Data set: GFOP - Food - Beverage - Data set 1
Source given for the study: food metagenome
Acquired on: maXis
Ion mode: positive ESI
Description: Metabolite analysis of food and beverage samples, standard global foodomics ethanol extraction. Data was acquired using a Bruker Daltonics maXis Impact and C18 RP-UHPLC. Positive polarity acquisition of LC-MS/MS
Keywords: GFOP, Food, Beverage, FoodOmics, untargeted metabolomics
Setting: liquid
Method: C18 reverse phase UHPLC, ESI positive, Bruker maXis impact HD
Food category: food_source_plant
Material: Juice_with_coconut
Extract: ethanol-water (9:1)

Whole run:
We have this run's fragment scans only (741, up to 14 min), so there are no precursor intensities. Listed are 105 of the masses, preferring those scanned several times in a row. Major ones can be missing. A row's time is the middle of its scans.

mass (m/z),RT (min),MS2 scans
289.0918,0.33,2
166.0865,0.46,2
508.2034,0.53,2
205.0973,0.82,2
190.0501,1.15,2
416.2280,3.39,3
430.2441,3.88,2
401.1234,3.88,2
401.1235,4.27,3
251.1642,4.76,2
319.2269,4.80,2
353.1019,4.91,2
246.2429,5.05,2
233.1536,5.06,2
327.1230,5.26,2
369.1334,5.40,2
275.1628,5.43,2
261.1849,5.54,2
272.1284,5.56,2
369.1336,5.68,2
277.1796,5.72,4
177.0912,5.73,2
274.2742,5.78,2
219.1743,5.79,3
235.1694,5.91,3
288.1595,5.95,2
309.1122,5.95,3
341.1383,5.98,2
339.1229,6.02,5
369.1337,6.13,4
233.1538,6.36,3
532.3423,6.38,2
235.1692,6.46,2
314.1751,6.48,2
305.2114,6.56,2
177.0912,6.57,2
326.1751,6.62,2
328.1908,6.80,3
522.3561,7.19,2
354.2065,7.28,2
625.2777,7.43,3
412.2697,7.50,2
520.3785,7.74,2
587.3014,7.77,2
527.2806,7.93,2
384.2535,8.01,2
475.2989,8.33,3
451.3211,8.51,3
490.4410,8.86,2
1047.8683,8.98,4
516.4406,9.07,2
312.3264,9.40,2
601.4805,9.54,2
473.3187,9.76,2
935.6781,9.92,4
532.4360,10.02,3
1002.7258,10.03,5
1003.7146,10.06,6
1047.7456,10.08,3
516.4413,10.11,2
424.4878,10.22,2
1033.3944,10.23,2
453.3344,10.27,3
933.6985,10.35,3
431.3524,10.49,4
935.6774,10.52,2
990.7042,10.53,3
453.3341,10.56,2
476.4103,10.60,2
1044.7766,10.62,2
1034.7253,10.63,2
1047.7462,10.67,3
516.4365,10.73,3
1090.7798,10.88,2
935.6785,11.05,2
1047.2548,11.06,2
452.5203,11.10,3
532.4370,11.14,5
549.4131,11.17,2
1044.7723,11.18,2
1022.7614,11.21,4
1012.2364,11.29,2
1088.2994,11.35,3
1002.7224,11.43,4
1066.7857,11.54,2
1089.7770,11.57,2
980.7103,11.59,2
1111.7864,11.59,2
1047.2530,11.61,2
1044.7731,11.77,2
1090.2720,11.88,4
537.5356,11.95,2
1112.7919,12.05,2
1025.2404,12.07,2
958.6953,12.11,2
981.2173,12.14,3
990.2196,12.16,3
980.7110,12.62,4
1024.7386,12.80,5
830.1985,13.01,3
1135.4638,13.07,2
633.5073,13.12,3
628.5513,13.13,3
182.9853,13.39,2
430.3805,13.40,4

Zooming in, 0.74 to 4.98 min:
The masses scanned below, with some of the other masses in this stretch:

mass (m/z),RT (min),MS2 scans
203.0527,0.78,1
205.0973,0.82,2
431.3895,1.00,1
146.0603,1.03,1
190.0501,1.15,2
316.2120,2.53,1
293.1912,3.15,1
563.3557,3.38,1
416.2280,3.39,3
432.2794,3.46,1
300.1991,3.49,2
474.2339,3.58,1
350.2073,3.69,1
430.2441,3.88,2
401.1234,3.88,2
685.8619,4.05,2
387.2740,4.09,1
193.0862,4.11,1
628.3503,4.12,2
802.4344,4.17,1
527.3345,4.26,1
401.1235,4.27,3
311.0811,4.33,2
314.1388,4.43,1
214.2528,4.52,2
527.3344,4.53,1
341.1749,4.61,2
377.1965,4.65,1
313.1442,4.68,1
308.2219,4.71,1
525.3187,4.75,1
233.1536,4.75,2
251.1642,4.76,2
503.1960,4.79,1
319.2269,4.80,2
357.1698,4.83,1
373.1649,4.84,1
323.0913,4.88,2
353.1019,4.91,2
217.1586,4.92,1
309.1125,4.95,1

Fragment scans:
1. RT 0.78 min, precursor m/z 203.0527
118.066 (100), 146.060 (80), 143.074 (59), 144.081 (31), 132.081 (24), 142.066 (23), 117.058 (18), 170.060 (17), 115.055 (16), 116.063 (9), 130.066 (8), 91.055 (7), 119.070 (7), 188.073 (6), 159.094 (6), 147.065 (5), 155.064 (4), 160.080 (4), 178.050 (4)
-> Tentative composition C6H12NaO6+. May be an in-source fragment. Much of the strong signal is not assigned to this ion.

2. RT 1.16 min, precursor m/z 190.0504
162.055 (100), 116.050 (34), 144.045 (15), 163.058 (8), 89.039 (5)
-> Likely Kynurenic acid, O=C(O)c1cc(=O)c2ccccc2[nH]1 (C10H7NO3, [M+H]+). Class: Quinolines and derivatives.
Assigned peaks:
- m/z 162.055 C9H8NO2+ loss of CO
- m/z 144.045 C9H6NO+ loss of CH2O2
- m/z 116.050 C8H6N+ loss of C2H2O3
- m/z 89.039 C7H5+
Structure candidates for C10H7NO3 [M+H]+, most likely first:
- Kynurenic acid, O=C(O)c1cc(=O)c2ccccc2[nH]1 (0.80)
- 8-hydroxy-2-quinolinecarboxylic acid, O=C(O)c1ccc2cccc(O)c2n1 (0.05)
- not listed (0.15)

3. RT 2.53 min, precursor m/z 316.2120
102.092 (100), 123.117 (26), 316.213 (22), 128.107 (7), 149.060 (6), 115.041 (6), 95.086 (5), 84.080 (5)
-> C16H30NO5+; most likely C16H29NO5 as [M+H]+. No structure assigned. Class: Fatty Acyls.
Assigned peaks:
- m/z 316.213 C16H30NO5+ (precursor)
- m/z 149.060 C9H9O2+
- m/z 128.107 C7H14NO+
- m/z 123.117 C9H15+
- m/z 102.092 C5H12NO+
- m/z 95.086 C7H11+
Structure candidates for C16H29NO5 [M+H]+, most likely first:
- COC(=O)CCC(=O)OCCN1C(C)(C)CC(O)CC1(C)C (0.11)
- CC1(C)CC(OC(=O)CCCC(=O)O)CC(C)(C)N1CCO (in silico) (0.03)
- COC(=O)CCC(=O)OC1CC(C)(C)N(CCO)C(C)(C)C1 (in silico) (0.03)
- not listed (0.83)

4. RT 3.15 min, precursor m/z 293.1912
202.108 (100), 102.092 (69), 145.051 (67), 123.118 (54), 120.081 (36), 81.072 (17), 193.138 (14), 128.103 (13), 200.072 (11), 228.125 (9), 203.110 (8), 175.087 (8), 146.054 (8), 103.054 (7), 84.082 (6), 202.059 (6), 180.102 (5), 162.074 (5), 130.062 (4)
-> Fragments with one fitting formula: 102.092 C5H12NO+.

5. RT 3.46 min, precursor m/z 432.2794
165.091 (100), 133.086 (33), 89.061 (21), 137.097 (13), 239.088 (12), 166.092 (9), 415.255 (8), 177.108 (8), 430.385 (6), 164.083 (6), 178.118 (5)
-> Likely Nonaethylene glycol, OCCOCCOCCOCCOCCOCCOCCOCCOCCO (C18H38O10, [M+NH4]+).
Assigned peaks:
- m/z 415.255 C18H39O10+ loss of NH3
- m/z 165.091 C10H13O2+
- m/z 137.097 C9H13O+
- m/z 133.086 C6H13O3+ from *CCOCCOCCO
- m/z 89.061 C4H9O2+ from *CCOCCO
Structure candidates for C18H38O10 [M+NH4]+, most likely first:
- Nonaethylene glycol, OCCOCCOCCOCCOCCOCCOCCOCCOCCO (0.75)
- not listed (0.25)

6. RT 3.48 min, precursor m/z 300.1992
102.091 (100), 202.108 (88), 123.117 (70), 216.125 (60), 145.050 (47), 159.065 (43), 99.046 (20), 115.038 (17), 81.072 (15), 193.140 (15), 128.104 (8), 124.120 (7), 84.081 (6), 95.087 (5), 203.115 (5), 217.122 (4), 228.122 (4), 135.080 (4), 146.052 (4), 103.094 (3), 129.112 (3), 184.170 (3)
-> Reads as magnesium adduct ion (MgC12H31NO4Na+).

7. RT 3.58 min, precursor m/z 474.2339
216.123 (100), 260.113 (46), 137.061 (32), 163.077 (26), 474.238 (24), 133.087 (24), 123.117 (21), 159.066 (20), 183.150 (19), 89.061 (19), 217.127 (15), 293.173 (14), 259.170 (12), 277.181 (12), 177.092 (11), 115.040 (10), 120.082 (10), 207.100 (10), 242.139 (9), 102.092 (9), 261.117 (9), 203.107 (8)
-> Fragments with one fitting formula: 159.066 C7H11O4+, 133.087 C6H13O3+, 123.117 C9H15+, 115.040 C5H7O3+, 102.092 C5H12NO+. Commonly read as 133.087 (polyethylene glycol unit), though other structures fit.

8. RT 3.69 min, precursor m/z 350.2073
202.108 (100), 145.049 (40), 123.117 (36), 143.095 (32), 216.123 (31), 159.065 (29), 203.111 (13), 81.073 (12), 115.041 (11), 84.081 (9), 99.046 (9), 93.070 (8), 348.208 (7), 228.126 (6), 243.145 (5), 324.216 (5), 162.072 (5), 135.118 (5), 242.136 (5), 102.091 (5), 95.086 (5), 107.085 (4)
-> [M+H]+ of C18H27N3O4; a weak lead is Ile-Ala-Phe, CCC(C)C(N)C(=O)NC(C)C(=O)NC(Cc1ccccc1)C(=O)O or something close to it. Class: Polypeptides. This scan alone may not settle the call.
Assigned peaks:
- m/z 216.123 C10H18NO4+
- m/z 202.108 C9H16NO4+
- m/z 159.065 C7H11O4+
- m/z 123.117 C9H15+
- m/z 107.085 C8H11+
- m/z 102.091 C5H12NO+
- m/z 95.086 C7H11+
- m/z 93.070 C7H9+
- m/z 84.081 C5H10N+

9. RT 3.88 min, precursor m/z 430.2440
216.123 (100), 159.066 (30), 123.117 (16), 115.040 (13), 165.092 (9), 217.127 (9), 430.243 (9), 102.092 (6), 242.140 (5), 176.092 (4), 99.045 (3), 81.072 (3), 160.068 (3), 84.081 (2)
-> Likely COC(=O)CCC(=O)OCCN1C(C)(C)CC(OC(=O)CCC(=O)OC)CC1(C)C (C21H35NO8, [M+H]+). Class: Carboxylic acids and derivatives.
Assigned peaks:
- m/z 430.243 C21H36NO8+ (precursor)
- m/z 216.123 C10H18NO4+
- m/z 176.092 C7H14NO4+
- m/z 165.092 C10H13O2+
- m/z 159.066 C7H11O4+ from *CCOC(=O)CCC(=O)OC
- m/z 123.117 C9H15+
- m/z 115.040 C5H7O3+ from *C(=O)CCC(=O)OC
- m/z 102.092 C5H12NO+
Structure candidates for C21H35NO8 [M+H]+, most likely first:
- COC(=O)CCC(=O)OCCN1C(C)(C)CC(OC(=O)CCC(=O)OC)CC1(C)C (0.78)
- not listed (0.22)

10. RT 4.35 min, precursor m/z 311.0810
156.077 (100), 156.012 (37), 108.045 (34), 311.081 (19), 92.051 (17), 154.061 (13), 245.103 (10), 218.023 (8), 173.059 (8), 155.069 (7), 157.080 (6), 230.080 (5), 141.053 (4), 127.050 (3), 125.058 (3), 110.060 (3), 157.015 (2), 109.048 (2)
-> Likely Sulfadimethoxine, COc1cc(NS(=O)(=O)c2ccc(N)cc2)nc(OC)n1 (C12H14N4O4S, [M+H]+). Class: Benzene and substituted derivatives.
Assigned peaks:
- m/z 311.081 C12H15N4O4S+ (precursor)
- m/z 245.103 C12H13N4O2+ loss of H2O2S
- m/z 218.023 C6H8N3O4S+ from *S(=O)(=O)Nc1cc(OC)nc(OC)n1
- m/z 156.077 C6H10N3O2+ from *Nc1cc(OC)nc(OC)n1
- m/z 156.012 C6H6NO2S+ from *S(=O)(=O)c1ccc(N)cc1
- m/z 154.061 C6H8N3O2+ from *Nc1cc(OC)nc(OC)n1
- m/z 108.045 C6H6NO+
- m/z 92.051 C6H6N+ from *c1ccc(N)cc1
Structure candidates for C12H14N4O4S [M+H]+, most likely first:
- Sulfadimethoxine, COc1cc(NS(=O)(=O)c2ccc(N)cc2)nc(OC)n1 (0.79)
- sulphamoprine, COc1cc(OC)nc(NS(=O)(=O)c2ccc(N)cc2)n1 (0.09)
- Sulfadoxine, COc1ncnc(NS(=O)(=O)c2ccc(N)cc2)c1OC (0.05)
- not listed (0.07)

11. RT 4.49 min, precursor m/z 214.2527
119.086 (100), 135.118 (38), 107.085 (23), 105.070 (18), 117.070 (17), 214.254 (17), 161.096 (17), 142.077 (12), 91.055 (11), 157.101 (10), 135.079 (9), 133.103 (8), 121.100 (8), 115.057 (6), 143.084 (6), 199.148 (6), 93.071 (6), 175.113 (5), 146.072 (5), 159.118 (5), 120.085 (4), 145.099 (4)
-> Tentative composition C14H32N+. This scan alone may not settle the call. Much of the strong signal is not assigned to this ion.

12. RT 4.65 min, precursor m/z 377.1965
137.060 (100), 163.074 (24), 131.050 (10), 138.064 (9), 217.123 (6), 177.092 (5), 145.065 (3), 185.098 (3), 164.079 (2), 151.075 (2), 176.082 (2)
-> Likely Bisphenol A bis(2,3-dihydroxypropyl) ether, CC(C)(c1ccc(OCC(O)CO)cc1)c1ccc(OCC(O)CO)cc1 (C21H28O6, [M+H]+). Class: Benzene and substituted derivatives. This scan alone may not settle the call.
Assigned peaks:
- m/z 217.123 C14H17O2+
- m/z 177.092 C11H13O2+
- m/z 137.060 C8H9O2+
- m/z 131.050 C9H7O+
Structure candidates for C21H28O6 [M+H]+, most likely first:
- Bisphenol A bis(2,3-dihydroxypropyl) ether, CC(C)(c1ccc(OCC(O)CO)cc1)c1ccc(OCC(O)CO)cc1 (0.71)
- not listed (0.29)

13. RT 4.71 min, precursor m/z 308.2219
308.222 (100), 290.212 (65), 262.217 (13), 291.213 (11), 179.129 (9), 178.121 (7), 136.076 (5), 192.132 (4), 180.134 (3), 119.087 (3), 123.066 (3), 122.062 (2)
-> Ion formula C18H30NO3+; adduct and structure open. This scan alone may not settle the call.
Assigned peaks:
- m/z 308.222 C18H30NO3+ (precursor)
- m/z 290.212 C18H28NO2+ loss of H2O
- m/z 262.217 C17H28NO+ loss of CH2O2
- m/z 136.076 C8H10NO+
- m/z 119.087 C9H11+

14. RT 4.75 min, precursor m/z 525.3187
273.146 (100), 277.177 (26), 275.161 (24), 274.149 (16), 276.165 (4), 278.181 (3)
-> C30H46NaO6+; most likely C30H46O6 as [M+Na]+. No structure assigned. Another ion of the same compound would help confirm this.
Assigned peaks:
- m/z 277.177 C15H26NaO3+
- m/z 273.146 C15H22NaO3+

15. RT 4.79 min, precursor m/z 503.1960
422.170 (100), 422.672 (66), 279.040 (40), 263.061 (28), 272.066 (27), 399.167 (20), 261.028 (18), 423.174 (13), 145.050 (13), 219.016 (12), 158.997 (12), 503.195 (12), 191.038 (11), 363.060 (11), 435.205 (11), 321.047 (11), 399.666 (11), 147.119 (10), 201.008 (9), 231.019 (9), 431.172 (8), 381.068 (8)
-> No annotation.

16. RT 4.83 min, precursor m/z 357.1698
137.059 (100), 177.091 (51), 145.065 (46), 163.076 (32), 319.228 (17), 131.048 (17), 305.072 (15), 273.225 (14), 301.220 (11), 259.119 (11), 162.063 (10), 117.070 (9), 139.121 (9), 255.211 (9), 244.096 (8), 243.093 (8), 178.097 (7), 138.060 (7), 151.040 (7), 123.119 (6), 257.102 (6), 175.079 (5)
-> Tentative composition C21H25O5+. This scan alone may not settle the call.

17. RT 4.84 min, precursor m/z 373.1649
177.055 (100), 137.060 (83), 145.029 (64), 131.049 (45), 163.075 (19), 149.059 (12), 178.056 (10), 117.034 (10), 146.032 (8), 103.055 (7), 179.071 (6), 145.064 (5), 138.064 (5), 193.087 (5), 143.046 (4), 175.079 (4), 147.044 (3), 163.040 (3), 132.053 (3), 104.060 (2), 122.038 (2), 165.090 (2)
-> Likely 5-hydroxy-1,7-bis(4-hydroxy-3-methoxyphenyl)hept-1-en-3-one, COc1cc(C=CC(=O)CC(O)CCc2ccc(O)c(OC)c2)ccc1O (C21H24O6, [M+H]+). Class: Diarylheptanoids.
Assigned peaks:
- m/z 193.087 C11H13O3+
- m/z 179.071 C10H11O3+
- m/z 177.055 C10H9O3+ feruloyl acylium
- m/z 163.075 C10H11O2+
- m/z 149.059 C9H9O2+
- m/z 145.064 C10H9O+
- m/z 145.029 C9H5O2+
- m/z 137.060 C8H9O2+ from *Cc1ccc(O)c(OC)c1
- m/z 131.049 C9H7O+
- m/z 117.034 C8H5O+
- m/z 103.055 C8H7+
Structure candidates for C21H24O6 [M+H]+, most likely first:
- 5-hydroxy-1,7-bis(4-hydroxy-3-methoxyphenyl)hept-1-en-3-one, COc1cc(C=CC(=O)CC(O)CCc2ccc(O)c(OC)c2)ccc1O (0.72)
- not listed (0.28)

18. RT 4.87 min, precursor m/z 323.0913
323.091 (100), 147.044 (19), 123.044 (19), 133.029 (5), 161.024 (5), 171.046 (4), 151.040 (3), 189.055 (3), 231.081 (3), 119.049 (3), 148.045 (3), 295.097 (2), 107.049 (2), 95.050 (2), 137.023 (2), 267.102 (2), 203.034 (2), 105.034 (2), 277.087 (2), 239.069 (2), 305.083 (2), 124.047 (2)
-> C19H15O5+; most likely C19H14O5 as [M+H]+. No structure assigned.
Assigned peaks:
- m/z 323.091 C19H15O5+ (precursor)
- m/z 295.097 C18H15O4+ loss of CO
- m/z 277.087 C18H13O3+ loss of CH2O2
- m/z 267.102 C17H15O3+ loss of C2O2
- m/z 231.081 C17H11O+ loss of C2H4O4
- m/z 203.034 C11H7O4+
- m/z 189.055 C11H9O3+
- m/z 161.024 C9H5O3+
- m/z 151.040 C8H7O3+
- m/z 147.044 C9H7O2+
- m/z 137.023 C7H5O3+
- m/z 133.029 C8H5O2+
- m/z 123.044 C7H7O2+
- m/z 119.049 C8H7O+
- m/z 107.049 C7H7O+
- m/z 105.034 C7H5O+

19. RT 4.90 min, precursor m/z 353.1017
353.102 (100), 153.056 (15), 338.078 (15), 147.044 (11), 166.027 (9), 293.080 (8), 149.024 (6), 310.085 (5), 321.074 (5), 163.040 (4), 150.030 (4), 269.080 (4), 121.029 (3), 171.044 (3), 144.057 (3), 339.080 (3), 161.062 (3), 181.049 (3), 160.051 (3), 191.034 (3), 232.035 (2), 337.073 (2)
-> C20H17O6+; most likely C20H16O6 as [M+H]+. No structure assigned.
Assigned peaks:
- m/z 353.102 C20H17O6+ (precursor)
- m/z 338.078 C19H14O6+•
- m/z 310.085 C18H14O5+•
- m/z 191.034 C10H7O4+
- m/z 181.049 C9H9O4+
- m/z 171.044 C11H7O2+
- m/z 166.027 C8H6O4+•
- m/z 163.040 C9H7O3+
- m/z 160.051 C10H8O2+•
- m/z 153.056 C8H9O3+
- m/z 149.024 C8H5O3+
- m/z 147.044 C9H7O2+
- m/z 144.057 C10H8O+•
- m/z 121.029 C7H5O2+
Structure candidates for C20H16O6 [M+H]+, most likely first:
- COc1cc(C=C2OC(C=Cc3ccc(O)cc3)=CC2=O)cc(O)c1O (0.36)
- not listed (0.64)

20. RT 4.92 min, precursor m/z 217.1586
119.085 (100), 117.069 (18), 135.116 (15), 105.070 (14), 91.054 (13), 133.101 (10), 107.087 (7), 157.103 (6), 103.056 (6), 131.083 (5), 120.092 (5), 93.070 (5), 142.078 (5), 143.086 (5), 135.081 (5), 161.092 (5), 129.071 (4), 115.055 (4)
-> Ion formula C15H21O+; adduct and structure open. Class: Prenol lipids.
Assigned peaks:
- m/z 143.086 C11H11+ loss of C4H10O
- m/z 135.081 C9H11O+ loss of C6H10
- m/z 133.101 C10H13+ loss of C5H8O
- m/z 129.071 C10H9+ loss of C5H12O
- m/z 119.085 C9H11+ loss of C6H10O
- m/z 105.070 C8H9+
- m/z 93.070 C7H9+
- m/z 91.054 C7H7+

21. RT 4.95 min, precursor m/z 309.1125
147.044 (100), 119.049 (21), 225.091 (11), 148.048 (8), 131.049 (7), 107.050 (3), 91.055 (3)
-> Neutral formula C19H16O4 ([M+H]+); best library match Bisdemethoxycurcumin, SMILES O=C(C=Cc1ccc(O)cc1)CC(=O)C=Cc1ccc(O)cc1. Class: Diarylheptanoids.
Assigned peaks:
- m/z 225.091 C15H13O2+ loss of C4H4O2
- m/z 147.044 C9H7O2+ coumaroyl acylium
- m/z 131.049 C9H7O+
- m/z 119.049 C8H7O+ from *C=Cc1ccc(O)cc1
- m/z 107.050 C7H7O+
- m/z 91.055 C7H7+ benzyl/tropylium

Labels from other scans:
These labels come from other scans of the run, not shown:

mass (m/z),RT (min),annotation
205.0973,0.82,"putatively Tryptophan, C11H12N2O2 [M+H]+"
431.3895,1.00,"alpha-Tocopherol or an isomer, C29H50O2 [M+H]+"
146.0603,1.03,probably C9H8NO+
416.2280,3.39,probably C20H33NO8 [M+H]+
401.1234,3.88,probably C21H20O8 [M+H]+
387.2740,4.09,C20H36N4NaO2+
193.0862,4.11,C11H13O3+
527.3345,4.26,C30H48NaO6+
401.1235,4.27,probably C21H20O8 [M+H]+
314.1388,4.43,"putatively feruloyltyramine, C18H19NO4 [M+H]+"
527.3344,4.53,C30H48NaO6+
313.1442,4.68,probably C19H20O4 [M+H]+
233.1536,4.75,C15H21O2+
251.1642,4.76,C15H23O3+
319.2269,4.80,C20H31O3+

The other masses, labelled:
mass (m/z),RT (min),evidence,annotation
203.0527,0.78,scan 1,tentatively C6H12NaO6+ (the spectrum may be mixed)
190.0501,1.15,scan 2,"likely Kynurenic acid, C10H7NO3 [M+H]+"
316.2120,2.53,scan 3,probably C16H29NO5 [M+H]+
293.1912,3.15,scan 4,unlabelled
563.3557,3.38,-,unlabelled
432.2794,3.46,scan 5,"likely Nonaethylene glycol, C18H38O10 [M+NH4]+, usually a lab contaminant"
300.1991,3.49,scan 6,probably a magnesium adduct ion
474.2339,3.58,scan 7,unlabelled
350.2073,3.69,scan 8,"tentatively Ile-Ala-Phe or an isomer, C18H27N3O4 [M+H]+"
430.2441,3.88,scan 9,"likely COC(=O)CCC(=O)OCCN1C(C)(C)CC(OC(=O)CCC(=O)OC)CC1(C)C, C21H35NO8 [M+H]+, usually a lab contaminant"
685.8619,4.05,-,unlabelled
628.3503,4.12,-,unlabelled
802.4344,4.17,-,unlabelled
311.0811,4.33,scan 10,"likely Sulfadimethoxine, C12H14N4O4S [M+H]+, often an added standard"
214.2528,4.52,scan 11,tentatively C14H32N+ (the spectrum may be mixed)
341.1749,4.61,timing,"probably [M+H-2H2O]+ of the molecule that gives 377.1965 (likely Bisphenol A bis(2,3-dihydroxypropyl) ether), usually a lab contaminant"
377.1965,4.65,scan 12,"likely Bisphenol A bis(2,3-dihydroxypropyl) ether, C21H28O6 [M+H]+, usually a lab contaminant"
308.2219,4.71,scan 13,probably C18H30NO3+
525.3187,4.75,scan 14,probably C30H46O6 [M+Na]+
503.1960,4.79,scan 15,unlabelled
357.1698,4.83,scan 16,tentatively C21H25O5+
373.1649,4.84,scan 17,"likely 5-hydroxy-1,7-bis(4-hydroxy-3-methoxyphenyl)hept-1-en-3-one, C21H24O6 [M+H]+"
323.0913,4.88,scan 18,probably C19H14O5 [M+H]+
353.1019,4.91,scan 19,probably C20H16O6 [M+H]+
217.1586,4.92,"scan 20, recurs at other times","C15H21O+ (perhaps background, or a peak's tail)"
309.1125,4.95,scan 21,"putatively Bisdemethoxycurcumin, C19H16O4 [M+H]+"

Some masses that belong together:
- At 4.65 min, 2 masses probably come from one molecule, likely Bisphenol A bis(2,3-dihydroxypropyl) ether (C21H28O6), usually a lab contaminant: 377.1965 [M+H]+ and 341.1749 [M+H-2H2O]+.